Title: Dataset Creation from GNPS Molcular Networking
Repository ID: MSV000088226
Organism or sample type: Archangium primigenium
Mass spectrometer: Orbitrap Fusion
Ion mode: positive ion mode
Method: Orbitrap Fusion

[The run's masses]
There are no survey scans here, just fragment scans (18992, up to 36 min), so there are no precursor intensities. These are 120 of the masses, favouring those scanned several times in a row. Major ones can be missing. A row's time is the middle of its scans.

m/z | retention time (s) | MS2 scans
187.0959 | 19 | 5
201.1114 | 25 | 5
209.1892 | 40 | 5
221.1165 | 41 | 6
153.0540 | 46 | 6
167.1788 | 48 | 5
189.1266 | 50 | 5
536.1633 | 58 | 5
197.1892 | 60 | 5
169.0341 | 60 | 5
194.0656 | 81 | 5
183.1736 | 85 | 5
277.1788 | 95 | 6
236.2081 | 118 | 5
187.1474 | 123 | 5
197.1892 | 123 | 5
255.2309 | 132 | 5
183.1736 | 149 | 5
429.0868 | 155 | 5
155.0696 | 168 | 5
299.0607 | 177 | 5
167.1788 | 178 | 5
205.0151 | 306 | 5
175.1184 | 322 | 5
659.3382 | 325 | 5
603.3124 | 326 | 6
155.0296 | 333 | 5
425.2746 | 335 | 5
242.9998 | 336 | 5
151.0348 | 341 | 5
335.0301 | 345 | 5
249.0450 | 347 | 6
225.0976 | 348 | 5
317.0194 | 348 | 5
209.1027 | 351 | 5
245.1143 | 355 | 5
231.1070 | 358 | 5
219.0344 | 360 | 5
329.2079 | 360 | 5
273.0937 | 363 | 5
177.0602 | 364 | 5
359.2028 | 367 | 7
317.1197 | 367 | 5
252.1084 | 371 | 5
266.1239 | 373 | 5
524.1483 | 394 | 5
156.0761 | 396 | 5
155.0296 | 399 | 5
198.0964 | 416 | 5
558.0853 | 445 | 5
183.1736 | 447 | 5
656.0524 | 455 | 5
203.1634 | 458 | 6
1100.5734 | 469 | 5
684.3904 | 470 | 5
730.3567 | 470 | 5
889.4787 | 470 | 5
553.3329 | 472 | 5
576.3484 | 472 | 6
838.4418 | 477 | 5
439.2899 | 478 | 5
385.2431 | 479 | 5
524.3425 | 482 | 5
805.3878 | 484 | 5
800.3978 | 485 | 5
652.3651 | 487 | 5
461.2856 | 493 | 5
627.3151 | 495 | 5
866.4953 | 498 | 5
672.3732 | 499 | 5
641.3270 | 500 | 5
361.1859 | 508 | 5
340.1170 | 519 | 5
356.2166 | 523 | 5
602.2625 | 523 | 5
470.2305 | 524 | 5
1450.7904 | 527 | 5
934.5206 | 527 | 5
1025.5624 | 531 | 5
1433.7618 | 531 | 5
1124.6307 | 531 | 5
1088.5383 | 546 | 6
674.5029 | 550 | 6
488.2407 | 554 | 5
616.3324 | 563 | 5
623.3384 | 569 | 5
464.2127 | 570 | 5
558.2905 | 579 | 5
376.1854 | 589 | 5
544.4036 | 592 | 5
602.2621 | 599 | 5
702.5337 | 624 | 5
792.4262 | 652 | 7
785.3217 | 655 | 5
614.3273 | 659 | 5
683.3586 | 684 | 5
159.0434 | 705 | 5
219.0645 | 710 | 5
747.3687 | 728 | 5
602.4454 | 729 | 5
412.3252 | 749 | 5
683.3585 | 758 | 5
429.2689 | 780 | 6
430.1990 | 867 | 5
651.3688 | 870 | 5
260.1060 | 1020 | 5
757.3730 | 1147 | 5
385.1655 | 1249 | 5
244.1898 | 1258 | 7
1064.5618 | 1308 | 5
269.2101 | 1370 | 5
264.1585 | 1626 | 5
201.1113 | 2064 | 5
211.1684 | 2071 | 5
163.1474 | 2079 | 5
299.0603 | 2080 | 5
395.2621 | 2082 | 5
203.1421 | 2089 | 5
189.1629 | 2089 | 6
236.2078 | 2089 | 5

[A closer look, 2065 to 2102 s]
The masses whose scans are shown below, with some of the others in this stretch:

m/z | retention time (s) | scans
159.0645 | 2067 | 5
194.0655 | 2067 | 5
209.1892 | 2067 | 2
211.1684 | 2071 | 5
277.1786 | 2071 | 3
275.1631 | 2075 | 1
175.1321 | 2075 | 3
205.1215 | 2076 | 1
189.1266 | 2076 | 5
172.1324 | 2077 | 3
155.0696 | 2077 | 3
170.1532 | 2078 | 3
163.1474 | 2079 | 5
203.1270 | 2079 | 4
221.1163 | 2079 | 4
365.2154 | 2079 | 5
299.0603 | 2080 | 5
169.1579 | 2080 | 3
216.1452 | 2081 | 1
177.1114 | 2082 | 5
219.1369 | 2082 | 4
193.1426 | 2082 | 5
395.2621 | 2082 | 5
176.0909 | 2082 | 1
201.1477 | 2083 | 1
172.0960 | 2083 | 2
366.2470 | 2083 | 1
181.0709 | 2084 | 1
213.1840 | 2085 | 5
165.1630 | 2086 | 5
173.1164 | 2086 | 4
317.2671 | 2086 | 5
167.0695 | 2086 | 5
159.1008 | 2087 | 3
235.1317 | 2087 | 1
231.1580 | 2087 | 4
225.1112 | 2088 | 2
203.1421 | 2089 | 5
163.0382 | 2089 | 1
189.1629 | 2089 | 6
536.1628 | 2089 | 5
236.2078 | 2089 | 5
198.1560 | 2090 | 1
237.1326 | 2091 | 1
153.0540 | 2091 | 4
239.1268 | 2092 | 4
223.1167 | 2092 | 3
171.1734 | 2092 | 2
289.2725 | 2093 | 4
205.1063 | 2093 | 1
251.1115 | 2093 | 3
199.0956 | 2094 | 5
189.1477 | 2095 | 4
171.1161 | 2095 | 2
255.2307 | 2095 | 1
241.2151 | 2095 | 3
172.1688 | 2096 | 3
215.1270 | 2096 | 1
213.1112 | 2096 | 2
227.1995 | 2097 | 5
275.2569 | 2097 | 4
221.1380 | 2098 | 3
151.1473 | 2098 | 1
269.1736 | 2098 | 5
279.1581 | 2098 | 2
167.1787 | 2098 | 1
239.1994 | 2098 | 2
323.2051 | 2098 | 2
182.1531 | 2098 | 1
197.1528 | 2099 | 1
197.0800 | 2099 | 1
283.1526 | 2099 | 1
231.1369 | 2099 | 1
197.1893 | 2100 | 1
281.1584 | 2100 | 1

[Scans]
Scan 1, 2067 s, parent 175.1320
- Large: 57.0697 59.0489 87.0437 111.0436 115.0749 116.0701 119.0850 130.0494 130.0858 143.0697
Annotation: C9H19O3+; most likely C9H18O3 as [M+H]+. No structure assigned.

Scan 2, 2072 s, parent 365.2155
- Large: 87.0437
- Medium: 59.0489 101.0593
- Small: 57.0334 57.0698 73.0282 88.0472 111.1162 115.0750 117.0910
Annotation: Best ion formula, uncertain: C17H33O8+. This ion alone may not settle the call.
Peaks:
- 59.0489 C3H7O+
- 87.0437 C4H7O2+
- 101.0593 C5H9O2+
- 115.0750 C6H11O2+

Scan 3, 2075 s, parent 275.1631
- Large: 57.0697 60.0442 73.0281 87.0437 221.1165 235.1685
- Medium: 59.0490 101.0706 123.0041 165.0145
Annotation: Best ion formula, uncertain: C17H23O3+.
Peaks:
- 57.0697 C4H9+
- 59.0490 C3H7O+
- 73.0281 C3H5O2+
- 87.0437 C4H7O2+ (C13H16O lost)
- 221.1165 C13H17O3+ (C4H6 lost)

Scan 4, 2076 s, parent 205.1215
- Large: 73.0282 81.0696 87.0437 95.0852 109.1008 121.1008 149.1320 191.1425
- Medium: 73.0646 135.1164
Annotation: The ion is C13H17O2+.
Peaks:
- 73.0282 C3H5O2+ (C10H12 lost)
- 73.0646 C4H9O+ (C9H8O lost)
- 81.0696 C6H9+ (C7H8O2 lost)
- 87.0437 C4H7O2+ (C9H10 lost)
- 95.0852 C7H11+ (C6H6O2 lost)
- 109.1008 C8H13+ (C5H4O2 lost)
- 121.1008 C9H13+ (C4H4O2 lost)
- 135.1164 C10H15+ (C3H2O2 lost)
- 149.1320 C11H17+ (C2O2 lost)

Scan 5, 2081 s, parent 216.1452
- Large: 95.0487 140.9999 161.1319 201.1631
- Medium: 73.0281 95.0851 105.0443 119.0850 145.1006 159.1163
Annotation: By mass alone: 119.0850 C9H11+, 95.0851 C7H11+. Formula: undetermined. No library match.

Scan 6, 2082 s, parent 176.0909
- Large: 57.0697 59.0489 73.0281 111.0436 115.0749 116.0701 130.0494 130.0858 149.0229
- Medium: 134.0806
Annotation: C7H14NO4+; most likely C7H13NO4 as [M+H]+. No structure assigned.
Peaks:
- 57.0697 C4H9+ (C3H5NO4 lost)
- 59.0489 C3H7O+ (C4H7NO3 lost)
- 73.0281 C3H5O2+ (C4H9NO2 lost)
- 111.0436 C6H7O2+
- 115.0749 C6H11O2+ (CH3NO2 lost)
- 116.0701 C5H10NO2+ (C2H4O2 lost)
- 130.0494 C5H8NO3+ (C2H6O lost)
- 130.0858 C6H12NO2+ (CH2O2 lost)
- 134.0806 C5H12NO3+ (C2H2O lost)

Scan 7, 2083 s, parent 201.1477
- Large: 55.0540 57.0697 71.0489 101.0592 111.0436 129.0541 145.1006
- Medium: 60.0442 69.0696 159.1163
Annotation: The ion is C11H21O3+.
Peaks:
- 55.0540 C4H7+ (C7H14O3 lost)
- 57.0697 C4H9+ (C7H12O3 lost)
- 69.0696 C5H9+ (C6H12O3 lost)
- 71.0489 C4H7O+ (C7H14O2 lost)
- 101.0592 C5H9O2+ (C6H12O lost)
- 129.0541 C6H9O3+ (C5H12 lost)

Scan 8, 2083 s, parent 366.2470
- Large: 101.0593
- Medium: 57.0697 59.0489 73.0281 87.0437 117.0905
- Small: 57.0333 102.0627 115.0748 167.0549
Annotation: C17H36NO7+; most likely C17H32O7 as [M+NH4]+. No structure assigned.
Peaks:
- 57.0697 C4H9+
- 59.0489 C3H7O+
- 73.0281 C3H5O2+
- 87.0437 C4H7O2+
- 101.0593 C5H9O2+
- 117.0905 C6H13O2+

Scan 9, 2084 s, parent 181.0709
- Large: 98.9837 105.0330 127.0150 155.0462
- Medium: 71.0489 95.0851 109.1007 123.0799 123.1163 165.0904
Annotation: By mass alone: 123.0799 C8H11O+, 71.0489 C4H7O+. Formula: undetermined. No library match.

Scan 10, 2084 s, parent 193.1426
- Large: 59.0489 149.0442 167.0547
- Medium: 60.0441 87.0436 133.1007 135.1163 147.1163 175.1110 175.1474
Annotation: Best ion formula, uncertain: C9H21O4+. Some main peaks are unassigned, so the spectrum may be mixed.

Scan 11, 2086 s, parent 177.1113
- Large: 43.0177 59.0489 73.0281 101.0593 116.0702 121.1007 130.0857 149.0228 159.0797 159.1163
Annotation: C8H17O4+; most likely C8H16O4 as [M+H]+. No structure assigned.

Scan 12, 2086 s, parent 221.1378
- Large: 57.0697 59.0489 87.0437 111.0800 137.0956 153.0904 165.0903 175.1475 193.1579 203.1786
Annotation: The ion is C10H21O5+. This ion alone may not settle the call.
Peaks:
- 57.0697 C4H9+ (C6H12O5 lost)
- 59.0489 C3H7O+ (C7H14O4 lost)
- 87.0437 C4H7O2+ (C6H14O3 lost)
- 111.0800 C7H11O+
- 137.0956 C9H13O+
- 153.0904 C9H13O2+

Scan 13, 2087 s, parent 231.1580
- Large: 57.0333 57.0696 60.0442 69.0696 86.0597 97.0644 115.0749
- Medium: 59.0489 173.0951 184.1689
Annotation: C12H23O4+; most likely C12H22O4 as [M+H]+. No structure assigned.
Peaks:
- 57.0333 C3H5O+ (C9H18O3 lost)
- 57.0696 C4H9+ (C8H14O4 lost)
- 59.0489 C3H7O+ (C9H16O3 lost)
- 69.0696 C5H9+ (C7H14O4 lost)
- 97.0644 C6H9O+ (C6H14O3 lost)
- 115.0749 C6H11O2+ (C6H12O2 lost)

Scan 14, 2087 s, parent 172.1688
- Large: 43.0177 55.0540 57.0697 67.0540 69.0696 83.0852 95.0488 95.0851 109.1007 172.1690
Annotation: The ion is C10H22NO+.
Peaks:
- 43.0177 C2H3O+ (C8H19N lost)
- 55.0540 C4H7+ (C6H15NO lost)
- 57.0697 C4H9+ (C6H13NO lost)
- 67.0540 C5H7+
- 69.0696 C5H9+ (C5H13NO lost)
- 83.0852 C6H11+ (C4H11NO lost)
- 95.0851 C7H11+
- 109.1007 C8H13+
- 172.1690 precursor

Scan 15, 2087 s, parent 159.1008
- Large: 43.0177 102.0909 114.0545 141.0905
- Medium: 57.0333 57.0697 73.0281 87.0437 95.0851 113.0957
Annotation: C8H15O3+; most likely C8H14O3 as [M+H]+. No structure assigned.
Peaks:
- 43.0177 C2H3O+ (C6H12O2 lost)
- 57.0333 C3H5O+ (C5H10O2 lost)
- 57.0697 C4H9+ (C4H6O3 lost)
- 73.0281 C3H5O2+ (C5H10O lost)
- 87.0437 C4H7O2+ (C4H8O lost)
- 95.0851 C7H11+ (CH2O2 + H2O lost)
- 113.0957 C7H13O+ (CH2O2 lost)
- 141.0905 C8H13O2+ (H2O lost)

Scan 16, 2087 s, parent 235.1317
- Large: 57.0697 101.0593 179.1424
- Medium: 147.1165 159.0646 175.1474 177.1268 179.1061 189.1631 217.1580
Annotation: The ion is C14H19O3+.
Peaks:
- 57.0697 C4H9+ (C10H10O3 lost)
- 101.0593 C5H9O2+ (C9H10O lost)
- 147.1165 C11H15+ (C3H4O3 lost)
- 177.1268 C12H17O+ (C2H2O2 lost)
- 179.1061 C11H15O2+ (C3H4O lost)
- 179.1424 C12H19O+ (C2O2 lost)

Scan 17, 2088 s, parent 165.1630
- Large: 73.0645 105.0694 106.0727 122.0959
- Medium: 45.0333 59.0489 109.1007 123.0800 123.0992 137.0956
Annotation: Best ion formula, uncertain: C12H21+. Some main peaks are unassigned, so the spectrum may be mixed.

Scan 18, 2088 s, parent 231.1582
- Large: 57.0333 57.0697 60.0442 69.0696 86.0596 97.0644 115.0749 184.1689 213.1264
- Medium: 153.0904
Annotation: C12H23O4+; most likely C12H22O4 as [M+H]+. No structure assigned.
Peaks:
- 57.0333 C3H5O+ (C9H18O3 lost)
- 57.0697 C4H9+ (C8H14O4 lost)
- 69.0696 C5H9+ (C7H14O4 lost)
- 97.0644 C6H9O+ (C6H14O3 lost)
- 115.0749 C6H11O2+ (C6H12O2 lost)
- 153.0904 C9H13O2+

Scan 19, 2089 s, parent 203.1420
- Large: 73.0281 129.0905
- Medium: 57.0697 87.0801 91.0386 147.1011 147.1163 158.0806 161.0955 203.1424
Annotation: The ion is C14H19O+. Some main peaks are unassigned, so the spectrum may be mixed.

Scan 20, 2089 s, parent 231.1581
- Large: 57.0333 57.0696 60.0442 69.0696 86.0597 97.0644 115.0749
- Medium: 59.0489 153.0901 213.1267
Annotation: C12H23O4+; most likely C12H22O4 as [M+H]+. No structure assigned.
Peaks:
- 57.0333 C3H5O+ (C9H18O3 lost)
- 57.0696 C4H9+ (C8H14O4 lost)
- 59.0489 C3H7O+ (C9H16O3 lost)
- 69.0696 C5H9+ (C7H14O4 lost)
- 97.0644 C6H9O+ (C6H14O3 lost)
- 115.0749 C6H11O2+ (C6H12O2 lost)
- 153.0901 C9H13O2+

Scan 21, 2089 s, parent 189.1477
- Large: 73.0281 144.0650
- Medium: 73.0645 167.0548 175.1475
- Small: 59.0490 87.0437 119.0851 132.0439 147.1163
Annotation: C10H21O3+; most likely C10H20O3 as [M+H]+. No structure assigned.
Peaks:
- 73.0281 C3H5O2+ (C7H16O lost)
- 73.0645 C4H9O+ (C6H12O2 lost)

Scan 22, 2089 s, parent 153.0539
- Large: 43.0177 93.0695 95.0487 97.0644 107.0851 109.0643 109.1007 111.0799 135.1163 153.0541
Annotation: C8H9O3+; most likely C8H8O3 as [M+H]+. No structure assigned.
Peaks:
- 43.0177 C2H3O+ (C6H6O2 lost)
- 95.0487 C6H7O+ (C2H2O2 lost)
- 97.0644 C6H9O+ (C2O2 lost)
- 109.0643 C7H9O+ (CO2 lost)
- 153.0541 precursor

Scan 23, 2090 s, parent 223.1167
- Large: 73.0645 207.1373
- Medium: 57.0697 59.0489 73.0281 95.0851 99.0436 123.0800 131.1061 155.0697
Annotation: C9H19O6+; most likely C9H18O6 as [M+H]+. No structure assigned.
Peaks:
- 57.0697 C4H9+ (C5H10O6 lost)
- 59.0489 C3H7O+ (C6H12O5 lost)
- 73.0281 C3H5O2+ (C6H14O4 lost)
- 73.0645 C4H9O+ (C5H10O5 lost)
- 95.0851 C7H11+
- 99.0436 C5H7O2+
- 123.0800 C8H11O+
- 131.1061 C7H15O2+ (C2H4O4 lost)
- 155.0697 C8H11O3+

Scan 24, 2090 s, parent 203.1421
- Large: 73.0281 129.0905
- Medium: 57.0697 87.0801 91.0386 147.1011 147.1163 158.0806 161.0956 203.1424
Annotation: The ion is C14H19O+. Some main peaks are unassigned, so the spectrum may be mixed.

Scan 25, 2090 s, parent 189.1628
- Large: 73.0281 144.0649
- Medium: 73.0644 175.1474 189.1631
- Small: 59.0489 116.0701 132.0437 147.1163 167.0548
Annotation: The ion is C14H21+. May be an in-source fragment. Some main peaks are unassigned, so the spectrum may be mixed.

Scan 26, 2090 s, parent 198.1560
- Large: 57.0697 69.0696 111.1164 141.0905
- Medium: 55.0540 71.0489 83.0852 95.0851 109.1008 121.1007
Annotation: C12H21O2+; most likely C12H20O2 as [M+H]+. No structure assigned. The selected precursor is its M+1 isotope peak.

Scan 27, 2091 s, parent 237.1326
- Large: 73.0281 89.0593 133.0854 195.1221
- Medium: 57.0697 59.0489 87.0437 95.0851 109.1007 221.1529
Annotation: Best ion formula, uncertain: C10H21O6+.
Peaks:
- 57.0697 C4H9+ (C6H12O6 lost)
- 59.0489 C3H7O+ (C7H14O5 lost)
- 73.0281 C3H5O2+ (C7H16O4 lost)
- 87.0437 C4H7O2+ (C6H14O4 lost)
- 89.0593 C4H9O2+ (C6H12O4 lost)
- 95.0851 C7H11+
- 109.1007 C8H13+
- 133.0854 C6H13O3+ (C4H8O3 lost)
- 195.1221 C8H19O5+ (C2H2O lost)

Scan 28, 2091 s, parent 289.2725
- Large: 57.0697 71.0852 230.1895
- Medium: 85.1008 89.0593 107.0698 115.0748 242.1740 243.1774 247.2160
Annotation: C17H37O3+; most likely C17H36O3 as [M+H]+. No structure assigned.
Peaks:
- 57.0697 C4H9+
- 71.0852 C5H11+
- 85.1008 C6H13+
- 107.0698 C4H11O3+ (C13H26 lost)
- 115.0748 C6H11O2+

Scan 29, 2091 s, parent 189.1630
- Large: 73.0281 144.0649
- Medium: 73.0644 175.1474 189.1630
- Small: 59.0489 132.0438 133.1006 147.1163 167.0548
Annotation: The ion is C14H21+. May be an in-source fragment. Some main peaks are unassigned, so the spectrum may be mixed.

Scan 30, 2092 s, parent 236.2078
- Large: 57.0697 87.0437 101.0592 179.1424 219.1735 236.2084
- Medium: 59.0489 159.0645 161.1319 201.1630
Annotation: C16H27O+; most likely C16H26O as [M+H]+. No structure assigned. The selected precursor is its M+1 isotope peak.

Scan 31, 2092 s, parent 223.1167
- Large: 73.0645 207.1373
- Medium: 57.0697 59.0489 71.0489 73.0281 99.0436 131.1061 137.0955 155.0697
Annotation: C9H19O6+; most likely C9H18O6 as [M+H]+. No structure assigned.
Peaks:
- 57.0697 C4H9+ (C5H10O6 lost)
- 59.0489 C3H7O+ (C6H12O5 lost)
- 71.0489 C4H7O+ (C5H12O5 lost)
- 73.0281 C3H5O2+ (C6H14O4 lost)
- 73.0645 C4H9O+ (C5H10O5 lost)
- 99.0436 C5H7O2+
- 131.1061 C7H15O2+ (C2H4O4 lost)
- 155.0697 C8H11O3+

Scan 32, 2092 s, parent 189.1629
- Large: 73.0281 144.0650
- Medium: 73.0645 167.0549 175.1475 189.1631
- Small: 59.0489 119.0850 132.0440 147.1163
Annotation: The ion is C14H21+. May be an in-source fragment. Some main peaks are unassigned, so the spectrum may be mixed.

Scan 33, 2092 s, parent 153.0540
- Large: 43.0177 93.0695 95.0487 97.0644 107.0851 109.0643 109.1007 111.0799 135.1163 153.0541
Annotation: C8H9O3+; most likely C8H8O3 as [M+H]+. No structure assigned.
Peaks:
- 43.0177 C2H3O+ (C6H6O2 lost)
- 95.0487 C6H7O+ (C2H2O2 lost)
- 97.0644 C6H9O+ (C2O2 lost)
- 109.0643 C7H9O+ (CO2 lost)
- 153.0541 precursor

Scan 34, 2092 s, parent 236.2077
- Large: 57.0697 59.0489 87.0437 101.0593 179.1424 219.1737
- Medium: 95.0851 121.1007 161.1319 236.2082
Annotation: C16H27O+; most likely C16H26O as [M+H]+. No structure assigned. The selected precursor is its M+1 isotope peak.

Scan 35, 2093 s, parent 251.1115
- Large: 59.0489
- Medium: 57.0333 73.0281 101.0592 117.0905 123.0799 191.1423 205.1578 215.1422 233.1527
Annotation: By mass alone: 117.0905 C6H13O2+, 101.0592 C5H9O2+, 73.0281 C3H5O2+, 59.0489 C3H7O+, 57.0333 C3H5O+. Tentative formulas, best first: C10H19O7+, score 0.49. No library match.

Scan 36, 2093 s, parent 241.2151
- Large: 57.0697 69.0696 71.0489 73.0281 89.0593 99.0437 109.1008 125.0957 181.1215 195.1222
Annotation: A weak lead: FA 15:1, C15H28O2, [M+H]+.
Peaks:
- 57.0697 C4H9+ (C11H20O2 lost)
- 69.0696 C5H9+ (C10H20O2 lost)
- 71.0489 C4H7O+ (C11H22O lost)
- 73.0281 C3H5O2+ (C12H24 lost)
- 99.0437 C5H7O2+ (C10H22 lost)
- 109.1008 C8H13+ (C7H16O2 lost)
- 125.0957 C8H13O+ (C7H16O lost)

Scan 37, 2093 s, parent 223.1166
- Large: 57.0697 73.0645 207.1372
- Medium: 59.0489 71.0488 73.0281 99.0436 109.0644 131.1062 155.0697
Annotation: C9H19O6+; most likely C9H18O6 as [M+H]+. No structure assigned.
Peaks:
- 57.0697 C4H9+ (C5H10O6 lost)
- 59.0489 C3H7O+ (C6H12O5 lost)
- 71.0488 C4H7O+ (C5H12O5 lost)
- 73.0281 C3H5O2+ (C6H14O4 lost)
- 73.0645 C4H9O+ (C5H10O5 lost)
- 99.0436 C5H7O2+
- 109.0644 C7H9O+
- 131.1062 C7H15O2+ (C2H4O4 lost)
- 155.0697 C8H11O3+

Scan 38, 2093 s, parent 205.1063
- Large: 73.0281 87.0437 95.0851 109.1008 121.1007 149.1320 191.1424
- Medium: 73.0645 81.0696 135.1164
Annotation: Best ion formula, uncertain: C9H17O5+. This ion alone may not settle the call.
Peaks:
- 73.0281 C3H5O2+ (C6H12O3 lost)
- 73.0645 C4H9O+ (C5H8O4 lost)
- 81.0696 C6H9+ (C3H8O5 lost)
- 87.0437 C4H7O2+ (C5H10O3 lost)
- 95.0851 C7H11+ (C2H6O5 lost)
- 109.1008 C8H13+ (CH4O5 lost)

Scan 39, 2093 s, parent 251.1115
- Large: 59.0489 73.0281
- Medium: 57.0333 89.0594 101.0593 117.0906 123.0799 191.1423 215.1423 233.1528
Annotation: By mass alone: 123.0799 C8H11O+, 117.0906 C6H13O2+, 101.0593 C5H9O2+, 89.0594 C4H9O2+, 73.0281 C3H5O2+, 59.0489 C3H7O+, 57.0333 C3H5O+. Tentative formulas, best first: C10H19O7+, score 0.49. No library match.

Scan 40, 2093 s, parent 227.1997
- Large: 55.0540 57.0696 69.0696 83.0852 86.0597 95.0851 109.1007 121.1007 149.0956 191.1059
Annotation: A weak lead: FA 14:1, C14H26O2, [M+H]+.
Peaks:
- 55.0540 C4H7+ (C10H20O2 lost)
- 57.0696 C4H9+ (C10H18O2 lost)
- 69.0696 C5H9+ (C9H18O2 lost)
- 83.0852 C6H11+ (C8H16O2 lost)
- 95.0851 C7H11+ (C7H16O2 lost)
- 109.1007 C8H13+ (C6H14O2 lost)
- 121.1007 C9H13+

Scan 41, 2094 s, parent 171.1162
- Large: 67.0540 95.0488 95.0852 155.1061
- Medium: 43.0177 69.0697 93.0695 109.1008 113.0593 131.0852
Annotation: Best ion formula, uncertain: C13H15+. This spectrum alone may not be enough to confirm it. Some main peaks are unassigned, so the spectrum may be mixed.

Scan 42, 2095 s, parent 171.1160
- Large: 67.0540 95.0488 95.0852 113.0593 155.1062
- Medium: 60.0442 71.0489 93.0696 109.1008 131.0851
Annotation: Best ion formula, uncertain: C13H15+. This spectrum alone may not be enough to confirm it. Some main peaks are unassigned, so the spectrum may be mixed.

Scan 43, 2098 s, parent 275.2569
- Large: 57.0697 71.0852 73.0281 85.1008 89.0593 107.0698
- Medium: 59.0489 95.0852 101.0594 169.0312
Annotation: Best ion formula, uncertain: C16H35O3+. This spectrum alone may not be enough to confirm it.
Peaks:
- 57.0697 C4H9+
- 59.0489 C3H7O+
- 71.0852 C5H11+
- 73.0281 C3H5O2+
- 85.1008 C6H13+ (C10H22O3 lost)
- 95.0852 C7H11+
- 101.0594 C5H9O2+
- 107.0698 C4H11O3+ (C12H24 lost)
Ranked candidates for C16H34O3 [M+H]+:
- 38% 2-(2-dodecoxyethoxy)ethanol, CCCCCCCCCCCCOCCOCCO
- 62% not listed

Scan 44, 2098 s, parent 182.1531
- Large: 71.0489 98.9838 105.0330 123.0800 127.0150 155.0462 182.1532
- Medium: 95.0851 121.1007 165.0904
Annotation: C11H20NO+; most likely C11H16O as [M+NH4]+. No structure assigned.

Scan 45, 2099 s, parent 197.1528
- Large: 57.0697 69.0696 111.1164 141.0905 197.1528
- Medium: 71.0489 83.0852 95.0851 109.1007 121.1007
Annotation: C12H21O2+; most likely C12H20O2 as [M+H]+. No structure assigned.
Peaks:
- 57.0697 C4H9+ (C8H12O2 lost)
- 69.0696 C5H9+ (C7H12O2 lost)
- 71.0489 C4H7O+ (C8H14O lost)
- 83.0852 C6H11+ (C6H10O2 lost)
- 95.0851 C7H11+ (C5H10O2 lost)
- 109.1007 C8H13+ (C4H8O2 lost)
- 111.1164 C8H15+ (C4H6O2 lost)
- 121.1007 C9H13+ (C3H8O2 lost)
- 141.0905 C8H13O2+ (C4H8 lost)
- 197.1528 precursor

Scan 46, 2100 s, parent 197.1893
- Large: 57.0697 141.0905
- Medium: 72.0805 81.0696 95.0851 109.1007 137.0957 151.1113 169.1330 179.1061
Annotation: The ion is C13H25O+.

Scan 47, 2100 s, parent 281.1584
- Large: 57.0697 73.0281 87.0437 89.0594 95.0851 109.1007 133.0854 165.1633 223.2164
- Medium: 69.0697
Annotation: By mass alone: 165.1633 C12H21+, 133.0854 C6H13O3+, 109.1007 C8H13+, 95.0851 C7H11+, 89.0594 C4H9O2+, 87.0437 C4H7O2+, 73.0281 C3H5O2+, 69.0697 C5H9+, 57.0697 C4H9+. Formula: undetermined. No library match.

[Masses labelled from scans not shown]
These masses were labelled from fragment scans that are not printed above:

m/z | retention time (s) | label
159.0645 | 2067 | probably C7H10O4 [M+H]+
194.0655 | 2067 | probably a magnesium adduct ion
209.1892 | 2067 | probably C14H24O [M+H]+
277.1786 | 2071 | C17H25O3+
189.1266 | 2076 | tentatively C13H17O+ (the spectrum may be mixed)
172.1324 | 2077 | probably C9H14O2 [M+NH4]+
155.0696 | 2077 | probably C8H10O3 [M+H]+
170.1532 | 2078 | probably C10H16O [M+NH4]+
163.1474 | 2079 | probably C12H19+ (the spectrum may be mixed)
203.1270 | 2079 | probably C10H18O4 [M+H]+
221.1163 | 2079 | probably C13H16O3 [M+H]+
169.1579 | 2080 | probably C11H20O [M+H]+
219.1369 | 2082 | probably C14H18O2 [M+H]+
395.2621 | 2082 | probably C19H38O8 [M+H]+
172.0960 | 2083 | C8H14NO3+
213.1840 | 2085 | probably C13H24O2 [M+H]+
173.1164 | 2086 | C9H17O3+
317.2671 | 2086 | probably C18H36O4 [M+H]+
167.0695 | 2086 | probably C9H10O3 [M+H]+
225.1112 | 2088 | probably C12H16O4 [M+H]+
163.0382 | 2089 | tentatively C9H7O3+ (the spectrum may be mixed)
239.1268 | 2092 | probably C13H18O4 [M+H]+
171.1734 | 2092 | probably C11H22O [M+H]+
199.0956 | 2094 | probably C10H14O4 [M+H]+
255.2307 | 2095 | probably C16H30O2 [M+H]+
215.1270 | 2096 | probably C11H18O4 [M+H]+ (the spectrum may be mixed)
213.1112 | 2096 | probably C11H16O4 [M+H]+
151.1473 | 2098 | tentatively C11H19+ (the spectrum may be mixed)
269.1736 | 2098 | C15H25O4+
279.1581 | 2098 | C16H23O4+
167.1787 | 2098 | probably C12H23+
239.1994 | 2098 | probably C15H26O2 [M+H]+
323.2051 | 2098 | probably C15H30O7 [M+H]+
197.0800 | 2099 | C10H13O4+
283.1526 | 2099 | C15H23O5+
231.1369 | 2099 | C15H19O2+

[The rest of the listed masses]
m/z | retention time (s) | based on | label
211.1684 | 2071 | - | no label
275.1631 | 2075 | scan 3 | tentatively C17H23O3+
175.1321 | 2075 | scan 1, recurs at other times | probably C9H18O3 [M+H]+ (perhaps background, or a peak's tail)
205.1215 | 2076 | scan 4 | C13H17O2+
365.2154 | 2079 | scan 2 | tentatively C17H33O8+
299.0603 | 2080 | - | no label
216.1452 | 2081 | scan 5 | no label
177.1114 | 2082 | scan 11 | probably C8H16O4 [M+H]+
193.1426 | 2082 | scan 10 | tentatively C9H21O4+ (the spectrum may be mixed)
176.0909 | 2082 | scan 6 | probably C7H13NO4 [M+H]+
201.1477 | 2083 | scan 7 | C11H21O3+
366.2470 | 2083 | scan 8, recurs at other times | probably C17H32O7 [M+NH4]+ (perhaps background, or a peak's tail)
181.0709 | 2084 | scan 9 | no label
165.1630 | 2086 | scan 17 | tentatively C12H21+ (the spectrum may be mixed)
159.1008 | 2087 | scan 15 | probably C8H14O3 [M+H]+
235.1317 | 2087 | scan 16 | C14H19O3+
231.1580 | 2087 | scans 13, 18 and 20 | probably C12H22O4 [M+H]+
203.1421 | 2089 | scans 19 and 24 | probably C14H19O+ (the spectrum may be mixed)
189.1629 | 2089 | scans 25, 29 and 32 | probably C14H21+ (the spectrum may be mixed)
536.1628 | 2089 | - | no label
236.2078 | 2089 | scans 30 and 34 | perhaps an isotope peak of C16H27O+
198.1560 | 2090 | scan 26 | perhaps an isotope peak of C12H21O2+
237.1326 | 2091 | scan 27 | tentatively C10H21O6+
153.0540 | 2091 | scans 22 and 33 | probably C8H8O3 [M+H]+
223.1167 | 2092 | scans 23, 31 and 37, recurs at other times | probably C9H18O6 [M+H]+ (perhaps background, or a peak's tail)
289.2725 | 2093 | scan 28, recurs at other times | probably C17H36O3 [M+H]+ (perhaps background, or a peak's tail)
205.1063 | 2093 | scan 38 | tentatively C9H17O5+
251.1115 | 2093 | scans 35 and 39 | no label
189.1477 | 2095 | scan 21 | probably C10H20O3 [M+H]+
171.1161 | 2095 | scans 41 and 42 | tentatively C13H15+ (the spectrum may be mixed)
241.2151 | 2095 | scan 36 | tentatively FA 15:1, C15H28O2 [M+H]+
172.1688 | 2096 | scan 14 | C10H22NO+
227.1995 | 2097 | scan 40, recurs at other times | tentatively FA 14:1, C14H26O2 [M+H]+ (perhaps background, or a peak's tail)
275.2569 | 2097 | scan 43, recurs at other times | tentatively C16H35O3+ (perhaps background, or a peak's tail)
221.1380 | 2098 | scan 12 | probably C10H21O5+
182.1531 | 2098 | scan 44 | probably C11H16O [M+NH4]+
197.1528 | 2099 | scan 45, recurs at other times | probably C12H20O2 [M+H]+ (perhaps background, or a peak's tail)
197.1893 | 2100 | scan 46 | probably C13H25O+
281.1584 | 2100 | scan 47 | no label